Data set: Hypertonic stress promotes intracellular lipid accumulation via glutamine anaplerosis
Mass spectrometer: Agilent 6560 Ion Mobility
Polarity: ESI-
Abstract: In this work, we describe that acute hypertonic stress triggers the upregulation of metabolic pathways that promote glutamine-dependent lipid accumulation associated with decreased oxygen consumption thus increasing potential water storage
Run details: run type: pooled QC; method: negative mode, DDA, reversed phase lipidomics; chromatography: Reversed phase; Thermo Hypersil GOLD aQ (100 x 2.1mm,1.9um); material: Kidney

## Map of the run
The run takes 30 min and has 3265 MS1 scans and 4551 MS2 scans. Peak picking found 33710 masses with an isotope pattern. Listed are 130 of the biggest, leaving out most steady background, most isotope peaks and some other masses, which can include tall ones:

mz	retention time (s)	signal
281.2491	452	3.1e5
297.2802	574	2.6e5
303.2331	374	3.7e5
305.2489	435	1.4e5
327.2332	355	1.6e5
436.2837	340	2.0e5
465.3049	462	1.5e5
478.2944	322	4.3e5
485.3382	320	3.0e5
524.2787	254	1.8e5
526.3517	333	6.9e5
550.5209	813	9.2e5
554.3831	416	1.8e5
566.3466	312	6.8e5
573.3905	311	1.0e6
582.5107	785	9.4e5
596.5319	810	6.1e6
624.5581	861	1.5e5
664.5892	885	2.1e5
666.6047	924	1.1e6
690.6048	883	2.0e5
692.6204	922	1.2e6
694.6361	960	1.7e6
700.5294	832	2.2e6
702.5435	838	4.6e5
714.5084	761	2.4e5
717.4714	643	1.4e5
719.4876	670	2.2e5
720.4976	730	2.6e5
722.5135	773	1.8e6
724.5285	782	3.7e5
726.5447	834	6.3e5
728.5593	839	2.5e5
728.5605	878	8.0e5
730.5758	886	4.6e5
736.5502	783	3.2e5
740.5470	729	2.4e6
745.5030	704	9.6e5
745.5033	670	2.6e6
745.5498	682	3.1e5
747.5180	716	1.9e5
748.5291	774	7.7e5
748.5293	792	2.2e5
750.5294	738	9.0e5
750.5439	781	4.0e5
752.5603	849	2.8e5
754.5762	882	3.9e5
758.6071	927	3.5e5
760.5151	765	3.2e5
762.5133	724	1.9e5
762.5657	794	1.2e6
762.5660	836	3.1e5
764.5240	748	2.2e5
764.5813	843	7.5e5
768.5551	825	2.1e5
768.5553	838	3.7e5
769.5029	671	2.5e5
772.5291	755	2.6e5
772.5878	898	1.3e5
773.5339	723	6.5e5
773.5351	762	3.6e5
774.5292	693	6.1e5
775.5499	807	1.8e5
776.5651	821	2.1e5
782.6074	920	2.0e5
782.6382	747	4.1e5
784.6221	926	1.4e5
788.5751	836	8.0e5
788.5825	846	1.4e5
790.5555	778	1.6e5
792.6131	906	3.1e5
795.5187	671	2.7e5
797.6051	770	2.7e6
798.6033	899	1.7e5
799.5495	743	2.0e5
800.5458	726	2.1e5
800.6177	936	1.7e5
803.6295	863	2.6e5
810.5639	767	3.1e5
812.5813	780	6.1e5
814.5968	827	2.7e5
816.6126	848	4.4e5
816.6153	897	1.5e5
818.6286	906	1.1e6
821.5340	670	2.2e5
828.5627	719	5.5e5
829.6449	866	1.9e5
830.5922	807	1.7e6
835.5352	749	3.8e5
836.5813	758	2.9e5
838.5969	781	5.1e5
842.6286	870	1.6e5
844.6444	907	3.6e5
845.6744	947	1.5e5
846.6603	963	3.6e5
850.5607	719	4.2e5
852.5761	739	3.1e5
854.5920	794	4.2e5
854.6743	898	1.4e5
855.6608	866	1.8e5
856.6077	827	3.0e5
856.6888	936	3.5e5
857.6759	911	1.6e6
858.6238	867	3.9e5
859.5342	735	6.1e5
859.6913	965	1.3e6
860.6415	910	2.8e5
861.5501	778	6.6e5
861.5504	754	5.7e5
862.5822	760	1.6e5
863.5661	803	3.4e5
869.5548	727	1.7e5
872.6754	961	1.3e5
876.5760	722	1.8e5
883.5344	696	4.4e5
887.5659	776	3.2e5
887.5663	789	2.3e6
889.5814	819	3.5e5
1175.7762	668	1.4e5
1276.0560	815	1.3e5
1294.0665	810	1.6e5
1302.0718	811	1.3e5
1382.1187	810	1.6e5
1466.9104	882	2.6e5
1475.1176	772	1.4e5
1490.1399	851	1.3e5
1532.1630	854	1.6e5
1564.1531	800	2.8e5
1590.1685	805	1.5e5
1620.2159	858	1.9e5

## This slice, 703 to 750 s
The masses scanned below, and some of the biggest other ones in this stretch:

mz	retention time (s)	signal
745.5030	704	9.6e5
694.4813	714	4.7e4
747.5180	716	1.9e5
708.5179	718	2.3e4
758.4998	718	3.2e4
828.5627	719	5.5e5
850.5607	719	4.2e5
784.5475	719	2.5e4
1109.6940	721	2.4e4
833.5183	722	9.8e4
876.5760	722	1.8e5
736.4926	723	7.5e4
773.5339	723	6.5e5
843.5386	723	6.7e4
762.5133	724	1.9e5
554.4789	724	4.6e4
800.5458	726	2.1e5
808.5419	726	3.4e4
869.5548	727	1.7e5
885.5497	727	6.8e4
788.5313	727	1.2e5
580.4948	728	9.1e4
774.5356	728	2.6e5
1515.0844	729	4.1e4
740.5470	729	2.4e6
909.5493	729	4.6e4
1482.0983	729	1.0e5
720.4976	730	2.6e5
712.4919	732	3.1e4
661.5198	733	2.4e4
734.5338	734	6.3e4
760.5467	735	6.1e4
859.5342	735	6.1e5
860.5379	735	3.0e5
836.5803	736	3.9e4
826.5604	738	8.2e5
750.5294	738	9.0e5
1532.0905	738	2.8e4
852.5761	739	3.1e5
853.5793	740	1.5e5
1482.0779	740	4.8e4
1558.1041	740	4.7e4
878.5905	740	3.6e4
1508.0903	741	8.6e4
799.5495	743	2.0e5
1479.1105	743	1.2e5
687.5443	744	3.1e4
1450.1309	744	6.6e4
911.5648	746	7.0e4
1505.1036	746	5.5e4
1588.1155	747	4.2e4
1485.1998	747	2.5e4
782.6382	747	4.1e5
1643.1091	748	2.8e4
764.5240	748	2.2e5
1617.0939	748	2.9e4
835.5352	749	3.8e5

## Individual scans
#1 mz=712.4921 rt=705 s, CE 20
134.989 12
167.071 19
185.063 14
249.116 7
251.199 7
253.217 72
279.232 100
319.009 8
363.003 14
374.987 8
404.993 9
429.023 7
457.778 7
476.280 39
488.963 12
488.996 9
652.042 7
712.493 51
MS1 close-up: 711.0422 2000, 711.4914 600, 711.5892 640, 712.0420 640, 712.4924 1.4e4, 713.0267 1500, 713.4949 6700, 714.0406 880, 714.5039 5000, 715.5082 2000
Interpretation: Tentative composition C39H71NO8P-. This ion alone may not settle the call.
Assigned peaks: 712.493: precursor; 279.232: C18H31O2-; 253.217: C16H29O2-; 167.071: C9H11O3-

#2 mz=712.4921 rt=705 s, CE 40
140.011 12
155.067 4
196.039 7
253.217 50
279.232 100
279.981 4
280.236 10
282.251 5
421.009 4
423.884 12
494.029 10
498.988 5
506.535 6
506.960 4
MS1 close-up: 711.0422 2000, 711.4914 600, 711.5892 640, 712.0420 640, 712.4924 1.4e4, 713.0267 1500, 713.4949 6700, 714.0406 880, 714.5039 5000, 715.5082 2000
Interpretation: [M-H]- of PE 16:1_18:2, C39H72NO8P (rule-based lipid annotation). Double-bond positions are not determined.
Assigned peaks: 279.232: C18H31O2-; 253.217: C16H29O2-; 140.011: C2H7NO4P-

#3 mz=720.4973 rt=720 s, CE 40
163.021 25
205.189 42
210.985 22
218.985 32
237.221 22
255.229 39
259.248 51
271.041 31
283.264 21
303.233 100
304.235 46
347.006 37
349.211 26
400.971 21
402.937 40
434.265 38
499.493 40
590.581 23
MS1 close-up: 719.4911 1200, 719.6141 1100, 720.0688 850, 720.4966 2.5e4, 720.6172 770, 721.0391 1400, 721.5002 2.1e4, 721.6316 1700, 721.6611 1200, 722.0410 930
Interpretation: Tentative composition C41H71NO7P-.

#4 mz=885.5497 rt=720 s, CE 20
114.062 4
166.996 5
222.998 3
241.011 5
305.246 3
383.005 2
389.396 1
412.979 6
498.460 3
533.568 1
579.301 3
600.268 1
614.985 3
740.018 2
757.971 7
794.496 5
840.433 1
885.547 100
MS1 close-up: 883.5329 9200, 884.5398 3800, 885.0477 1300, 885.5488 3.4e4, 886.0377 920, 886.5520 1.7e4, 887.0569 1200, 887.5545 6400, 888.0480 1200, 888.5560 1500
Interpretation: Composition C47H82O13P-; not identified further. This scan alone may not settle the call.

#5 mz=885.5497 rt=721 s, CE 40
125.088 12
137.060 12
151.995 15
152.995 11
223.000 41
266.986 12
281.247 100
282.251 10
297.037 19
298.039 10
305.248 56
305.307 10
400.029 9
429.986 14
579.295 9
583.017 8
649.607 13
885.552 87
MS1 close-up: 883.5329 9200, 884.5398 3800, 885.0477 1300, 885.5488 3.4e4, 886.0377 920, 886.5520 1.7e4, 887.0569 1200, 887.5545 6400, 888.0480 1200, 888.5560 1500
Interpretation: Likely the lipid PI 38:4 (C47H83O13P, [M-H]-).
Assigned peaks: 885.552: precursor; 305.248: C20H33O2-; 298.039: C16H11O4P-•; 297.037: C9H14O9P-; 281.247: C18H33O2-; 223.000: C6H8O7P-; 152.995: C3H6O5P-; 137.060: C8H9O2-

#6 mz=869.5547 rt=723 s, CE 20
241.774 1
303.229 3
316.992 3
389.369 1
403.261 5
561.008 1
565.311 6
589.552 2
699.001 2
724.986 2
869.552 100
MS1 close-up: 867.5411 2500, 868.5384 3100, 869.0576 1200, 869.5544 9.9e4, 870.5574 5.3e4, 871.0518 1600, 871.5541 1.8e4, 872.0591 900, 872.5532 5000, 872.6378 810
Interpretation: Composition C47H82O12P-; not identified further.

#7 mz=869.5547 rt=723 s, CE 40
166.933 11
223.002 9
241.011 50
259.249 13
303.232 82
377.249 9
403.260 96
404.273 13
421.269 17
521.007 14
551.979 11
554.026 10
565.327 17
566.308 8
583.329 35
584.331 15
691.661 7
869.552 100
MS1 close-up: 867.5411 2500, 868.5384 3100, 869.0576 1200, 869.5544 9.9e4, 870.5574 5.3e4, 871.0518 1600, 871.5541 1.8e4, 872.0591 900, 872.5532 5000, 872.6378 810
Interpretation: Ion C47H82O12P-, likely [M-H]- of C47H83O12P; structure open. Likely class: Glycerophospholipids.
Assigned peaks: 869.552: precursor; 565.327: C31H50O7P-; 403.260: C21H40O5P-; 303.232: C20H31O2-; 241.011: C6H10O8P-

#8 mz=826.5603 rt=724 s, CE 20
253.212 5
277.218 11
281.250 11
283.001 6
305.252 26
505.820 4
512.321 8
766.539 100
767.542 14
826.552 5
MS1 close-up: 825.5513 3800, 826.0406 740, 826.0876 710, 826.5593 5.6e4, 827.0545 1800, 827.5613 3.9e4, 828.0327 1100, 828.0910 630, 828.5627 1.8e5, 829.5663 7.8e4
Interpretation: Ion C45H81NO10P-, likely [M+CH3COO]- of C43H78NO8P; structure open. Likely class: Glycerophospholipids.
Assigned peaks: 826.552: precursor; 766.539: C43H77NO8P- (C2H4O2 lost); 283.001: C11H8O7P-

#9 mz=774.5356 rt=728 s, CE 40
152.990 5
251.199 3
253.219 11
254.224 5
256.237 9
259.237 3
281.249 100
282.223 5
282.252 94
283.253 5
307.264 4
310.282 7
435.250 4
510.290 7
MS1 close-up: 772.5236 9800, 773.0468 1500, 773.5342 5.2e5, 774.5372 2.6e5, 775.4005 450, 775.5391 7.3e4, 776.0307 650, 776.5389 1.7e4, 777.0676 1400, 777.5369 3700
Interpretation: Composition C42H78O10P-; not identified further. What was isolated is the M+1 isotope of that ion.

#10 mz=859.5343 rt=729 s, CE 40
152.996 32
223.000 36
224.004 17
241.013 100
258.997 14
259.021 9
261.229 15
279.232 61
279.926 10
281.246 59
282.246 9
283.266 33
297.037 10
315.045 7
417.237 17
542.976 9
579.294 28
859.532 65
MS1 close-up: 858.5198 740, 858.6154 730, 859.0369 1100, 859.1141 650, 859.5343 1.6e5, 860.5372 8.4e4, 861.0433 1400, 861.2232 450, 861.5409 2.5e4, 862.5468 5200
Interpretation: The fragments point to phosphatidylinositol: PI 18:1_18:2, C45H81O13P, [M-H]-. Double-bond positions are not determined.
Assigned peaks: 859.532: precursor; 297.037: C9H14O9P-; 279.232: C18H31O2-; 259.021: C6H12O9P-; 223.000: C6H8O7P-; 152.996: C3H6O5P-

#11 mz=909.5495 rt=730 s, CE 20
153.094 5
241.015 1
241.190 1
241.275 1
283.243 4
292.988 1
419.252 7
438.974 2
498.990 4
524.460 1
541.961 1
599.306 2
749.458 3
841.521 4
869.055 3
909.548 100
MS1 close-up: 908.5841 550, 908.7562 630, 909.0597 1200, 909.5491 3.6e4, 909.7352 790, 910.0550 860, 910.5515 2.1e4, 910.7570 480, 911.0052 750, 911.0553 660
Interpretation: Tentative composition C49H82O13P-.

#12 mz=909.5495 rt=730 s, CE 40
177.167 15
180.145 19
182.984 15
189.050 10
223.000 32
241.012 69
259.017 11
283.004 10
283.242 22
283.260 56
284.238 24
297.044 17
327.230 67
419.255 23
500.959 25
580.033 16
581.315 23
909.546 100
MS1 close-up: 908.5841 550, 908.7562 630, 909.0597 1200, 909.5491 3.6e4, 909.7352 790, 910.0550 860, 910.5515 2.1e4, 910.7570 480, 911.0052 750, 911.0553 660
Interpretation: Ion C49H82O13P-, likely [M-H]- of C49H83O13P; structure open.
Assigned peaks: 909.546: precursor; 419.255: C21H40O6P-; 327.230: C15H36O5P-; 283.242: C21H31-; 241.012: C6H10O8P-; 223.000: C6H8O7P-; 182.984: C7H4O4P-

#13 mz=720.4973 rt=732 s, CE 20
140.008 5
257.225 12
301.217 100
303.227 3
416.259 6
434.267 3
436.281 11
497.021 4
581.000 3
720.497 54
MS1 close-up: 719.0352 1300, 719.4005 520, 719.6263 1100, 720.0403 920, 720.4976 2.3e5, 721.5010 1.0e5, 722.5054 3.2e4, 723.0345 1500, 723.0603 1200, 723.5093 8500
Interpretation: A weak lead: PE O-36:6, C41H72NO7P, [M-H]-.
Assigned peaks: 720.497: precursor; 436.281: C21H43NO6P-; 301.217: C20H29O2-

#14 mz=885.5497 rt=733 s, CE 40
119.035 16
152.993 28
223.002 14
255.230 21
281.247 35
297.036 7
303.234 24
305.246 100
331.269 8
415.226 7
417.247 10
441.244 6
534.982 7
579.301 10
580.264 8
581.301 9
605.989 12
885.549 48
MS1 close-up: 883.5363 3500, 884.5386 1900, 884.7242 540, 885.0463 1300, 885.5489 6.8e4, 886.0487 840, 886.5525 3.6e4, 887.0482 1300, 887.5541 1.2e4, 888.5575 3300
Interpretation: Level 3: PI 18:1_20:3 | C47H83O13P | [M-H]-.
Assigned peaks: 885.549: precursor; 417.247: C21H37O8-; 297.036: C9H14O9P-; 281.247: C18H33O2-; 119.035: C4H7O4-

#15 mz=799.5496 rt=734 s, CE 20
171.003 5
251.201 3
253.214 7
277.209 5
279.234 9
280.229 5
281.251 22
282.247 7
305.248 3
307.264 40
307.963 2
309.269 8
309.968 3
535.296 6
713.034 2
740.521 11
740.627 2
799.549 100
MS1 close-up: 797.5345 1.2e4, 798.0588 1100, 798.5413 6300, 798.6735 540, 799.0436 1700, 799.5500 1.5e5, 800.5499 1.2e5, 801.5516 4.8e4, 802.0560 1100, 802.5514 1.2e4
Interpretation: Composition C44H80O10P-; not identified further. This scan alone may not settle the call.

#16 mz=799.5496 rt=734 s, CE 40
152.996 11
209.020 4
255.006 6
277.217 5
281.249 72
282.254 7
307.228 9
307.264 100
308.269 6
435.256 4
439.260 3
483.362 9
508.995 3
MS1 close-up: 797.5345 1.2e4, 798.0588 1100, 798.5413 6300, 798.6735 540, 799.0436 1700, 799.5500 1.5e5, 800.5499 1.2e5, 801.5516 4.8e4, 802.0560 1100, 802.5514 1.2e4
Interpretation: [M-H]- of PG 18:1_20:2, C44H81O10P (rule-based lipid annotation).
Assigned peaks: 307.264: C20H35O2-; 307.228: C19H31O3-; 281.249: C18H33O2-; 277.217: C18H29O2-; 255.006: C10H8O6P-; 152.996: C3H6O5P-

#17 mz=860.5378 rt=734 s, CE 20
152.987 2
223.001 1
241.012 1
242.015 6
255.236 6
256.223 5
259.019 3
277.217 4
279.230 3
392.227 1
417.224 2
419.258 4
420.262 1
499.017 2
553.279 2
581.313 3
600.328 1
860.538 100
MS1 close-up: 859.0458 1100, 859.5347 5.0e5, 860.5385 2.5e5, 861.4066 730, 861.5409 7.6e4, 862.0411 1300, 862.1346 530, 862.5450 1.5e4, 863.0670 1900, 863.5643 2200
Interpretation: Composition C45H80O13P-; not identified further. What was isolated is the M+1 isotope of that ion.

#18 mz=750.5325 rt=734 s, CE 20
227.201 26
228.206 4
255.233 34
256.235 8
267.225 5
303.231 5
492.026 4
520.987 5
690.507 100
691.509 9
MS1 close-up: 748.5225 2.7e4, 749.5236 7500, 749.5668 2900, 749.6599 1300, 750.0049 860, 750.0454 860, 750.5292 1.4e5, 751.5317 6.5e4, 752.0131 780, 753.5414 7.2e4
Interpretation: [M+HCOO]- of PC 14:0_16:0, C38H76NO8P (rule-based lipid annotation). Branching and the place of the chain on the backbone are not determined.
Assigned peaks: 690.507: C37H73NO8P- (C2H4O2 lost); 303.231: C20H31O2-; 227.201: C14H27O2-

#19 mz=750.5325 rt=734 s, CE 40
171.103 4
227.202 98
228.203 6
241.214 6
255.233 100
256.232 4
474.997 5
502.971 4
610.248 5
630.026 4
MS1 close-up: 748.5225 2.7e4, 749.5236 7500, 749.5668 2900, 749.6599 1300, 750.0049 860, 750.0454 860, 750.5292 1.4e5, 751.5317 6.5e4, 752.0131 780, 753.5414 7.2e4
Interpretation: Ion C39H77NO10P-, likely [M+HCOO]- of C38H76NO8P; structure open. Likely class: Glycerophospholipids. This scan alone may not settle the call.
Assigned peaks: 255.233: C16H31O2-

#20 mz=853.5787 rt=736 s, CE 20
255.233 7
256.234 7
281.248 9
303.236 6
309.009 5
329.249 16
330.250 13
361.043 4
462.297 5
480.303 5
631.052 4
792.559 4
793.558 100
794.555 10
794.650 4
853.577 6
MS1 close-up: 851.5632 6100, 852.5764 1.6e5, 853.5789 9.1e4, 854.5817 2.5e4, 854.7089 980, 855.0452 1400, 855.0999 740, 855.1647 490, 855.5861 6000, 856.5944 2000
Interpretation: A weak lead: PC 38:5, C46H82NO8P, [M+HCOO]-. What was isolated is the M+1 isotope of that ion.

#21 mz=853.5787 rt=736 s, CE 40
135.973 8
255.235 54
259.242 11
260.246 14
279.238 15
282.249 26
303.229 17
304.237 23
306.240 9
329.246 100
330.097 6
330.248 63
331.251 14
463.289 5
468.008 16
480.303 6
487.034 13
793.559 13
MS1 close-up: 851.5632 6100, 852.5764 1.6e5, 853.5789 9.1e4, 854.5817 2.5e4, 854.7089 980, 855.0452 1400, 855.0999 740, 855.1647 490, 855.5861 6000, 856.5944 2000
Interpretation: Composition C47H83NO10P-; not identified further. What was isolated is the M+1 isotope of that ion.

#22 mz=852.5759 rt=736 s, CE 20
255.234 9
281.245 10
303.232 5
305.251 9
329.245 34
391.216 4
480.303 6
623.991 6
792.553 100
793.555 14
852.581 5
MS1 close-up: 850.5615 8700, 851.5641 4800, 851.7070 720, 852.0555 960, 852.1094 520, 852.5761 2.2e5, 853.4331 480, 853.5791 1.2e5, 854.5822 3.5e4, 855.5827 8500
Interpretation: A weak lead: PC 38:5, C46H82NO8P, [M+HCOO]-. This scan alone may not settle the call.
Assigned peaks: 852.581: precursor; 792.553: C45H79NO8P- (C2H4O2 lost); 303.232: C20H31O2-

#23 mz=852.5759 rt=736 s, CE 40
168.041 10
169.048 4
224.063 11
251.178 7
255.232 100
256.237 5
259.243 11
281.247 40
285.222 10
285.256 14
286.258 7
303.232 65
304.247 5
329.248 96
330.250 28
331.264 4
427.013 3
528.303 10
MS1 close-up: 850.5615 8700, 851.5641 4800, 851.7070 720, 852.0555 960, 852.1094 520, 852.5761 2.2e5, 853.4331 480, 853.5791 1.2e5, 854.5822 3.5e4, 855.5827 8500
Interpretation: A weak lead: PC 38:5, C46H82NO8P, [M+HCOO]-.
Assigned peaks: 331.264: C22H35O2-; 329.248: C22H33O2-; 304.247: C16H34NO4-; 303.232: C20H31O2-; 285.222: C20H29O-; 259.243: C19H31-; 255.232: C16H31O2-; 251.178: C12H28O3P-

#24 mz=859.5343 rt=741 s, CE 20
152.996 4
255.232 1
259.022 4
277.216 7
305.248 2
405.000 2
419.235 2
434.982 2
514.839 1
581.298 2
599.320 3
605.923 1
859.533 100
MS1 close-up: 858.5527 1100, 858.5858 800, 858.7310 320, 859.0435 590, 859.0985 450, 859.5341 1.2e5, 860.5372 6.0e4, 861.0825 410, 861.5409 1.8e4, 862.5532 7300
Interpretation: Likely the lipid PI 36:3 (C45H81O13P, [M-H]-).
Assigned peaks: 859.533: precursor; 599.320: C27H52O12P-; 419.235: C24H36O4P-; 305.248: C20H33O2-; 277.216: C18H29O2-; 259.022: C6H12O9P-; 255.232: C16H31O2-; 152.996: C3H6O5P-

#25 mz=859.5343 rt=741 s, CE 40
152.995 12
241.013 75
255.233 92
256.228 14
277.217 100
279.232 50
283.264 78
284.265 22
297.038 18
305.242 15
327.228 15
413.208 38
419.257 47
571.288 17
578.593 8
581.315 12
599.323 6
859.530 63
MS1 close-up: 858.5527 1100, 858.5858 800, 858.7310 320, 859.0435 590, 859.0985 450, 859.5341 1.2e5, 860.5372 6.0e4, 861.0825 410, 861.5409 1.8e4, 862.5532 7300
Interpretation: Ion C45H80O13P-, likely [M-H]- of C45H81O13P; structure open. Likely class: Glycerophospholipids.
Assigned peaks: 859.530: precursor; 571.288: C25H48O12P-; 419.257: C28H35O3-; 413.208: C21H34O6P-; 297.038: C9H14O9P-; 283.264: C18H35O2-; 279.232: C18H31O2-; 277.217: C18H29O2-; 255.233: C16H31O2-; 152.995: C3H6O5P-

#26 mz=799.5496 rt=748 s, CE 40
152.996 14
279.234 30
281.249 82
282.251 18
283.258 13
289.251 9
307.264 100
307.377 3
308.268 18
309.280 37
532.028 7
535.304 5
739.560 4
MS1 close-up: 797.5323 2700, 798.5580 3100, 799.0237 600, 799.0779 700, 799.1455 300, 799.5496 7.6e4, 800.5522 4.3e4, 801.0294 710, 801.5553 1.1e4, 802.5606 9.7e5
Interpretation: Level 3: PG 38:3 | C44H81O10P | [M-H]-.
Assigned peaks: 535.304: C26H48O9P-; 309.280: C20H37O2-; 307.264: C20H35O2-

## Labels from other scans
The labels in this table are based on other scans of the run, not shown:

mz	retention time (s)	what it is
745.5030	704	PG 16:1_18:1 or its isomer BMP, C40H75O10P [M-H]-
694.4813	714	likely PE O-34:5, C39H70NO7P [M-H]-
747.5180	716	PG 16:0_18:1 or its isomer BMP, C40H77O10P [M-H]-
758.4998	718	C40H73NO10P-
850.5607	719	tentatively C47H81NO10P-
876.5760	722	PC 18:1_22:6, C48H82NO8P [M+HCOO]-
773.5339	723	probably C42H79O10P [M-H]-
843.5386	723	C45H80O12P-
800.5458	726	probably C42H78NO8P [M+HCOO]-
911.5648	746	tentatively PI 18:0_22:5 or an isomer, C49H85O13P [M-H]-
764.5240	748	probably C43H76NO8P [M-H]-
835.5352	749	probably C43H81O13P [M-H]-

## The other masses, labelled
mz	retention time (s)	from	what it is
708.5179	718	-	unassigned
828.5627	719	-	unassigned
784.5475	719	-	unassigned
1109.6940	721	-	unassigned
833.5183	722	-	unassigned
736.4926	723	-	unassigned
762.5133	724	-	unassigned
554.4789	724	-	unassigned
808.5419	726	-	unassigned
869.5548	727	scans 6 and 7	probably C47H83O12P [M-H]-
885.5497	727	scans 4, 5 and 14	likely PI 38:4, C47H83O13P [M-H]-
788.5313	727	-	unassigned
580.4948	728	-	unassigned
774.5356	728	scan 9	perhaps an isotope peak of C42H78O10P-
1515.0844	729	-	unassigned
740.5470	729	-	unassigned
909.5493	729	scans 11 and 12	probably C49H83O13P [M-H]-
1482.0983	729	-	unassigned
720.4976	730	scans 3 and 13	tentatively PE O-36:6, C41H72NO7P [M-H]-
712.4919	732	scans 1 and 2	PE 16:1_18:2, C39H72NO8P [M-H]-
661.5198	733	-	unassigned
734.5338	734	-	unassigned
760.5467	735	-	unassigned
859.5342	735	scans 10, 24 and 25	PI 18:1_18:2, C45H81O13P [M-H]-
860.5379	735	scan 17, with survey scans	probably an isotope peak of 859.5342
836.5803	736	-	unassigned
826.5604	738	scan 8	probably C43H78NO8P [M+CH3COO]-
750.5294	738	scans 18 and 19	PC 14:0_16:0, C38H76NO8P [M+HCOO]-
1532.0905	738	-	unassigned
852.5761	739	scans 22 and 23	tentatively PC 38:5, C46H82NO8P [M+HCOO]-
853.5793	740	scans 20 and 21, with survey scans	probably an isotope peak of 852.5761
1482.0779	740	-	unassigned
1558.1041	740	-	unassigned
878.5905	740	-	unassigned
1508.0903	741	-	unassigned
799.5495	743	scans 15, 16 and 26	PG 18:1_20:2 or its isomer BMP, C44H81O10P [M-H]-
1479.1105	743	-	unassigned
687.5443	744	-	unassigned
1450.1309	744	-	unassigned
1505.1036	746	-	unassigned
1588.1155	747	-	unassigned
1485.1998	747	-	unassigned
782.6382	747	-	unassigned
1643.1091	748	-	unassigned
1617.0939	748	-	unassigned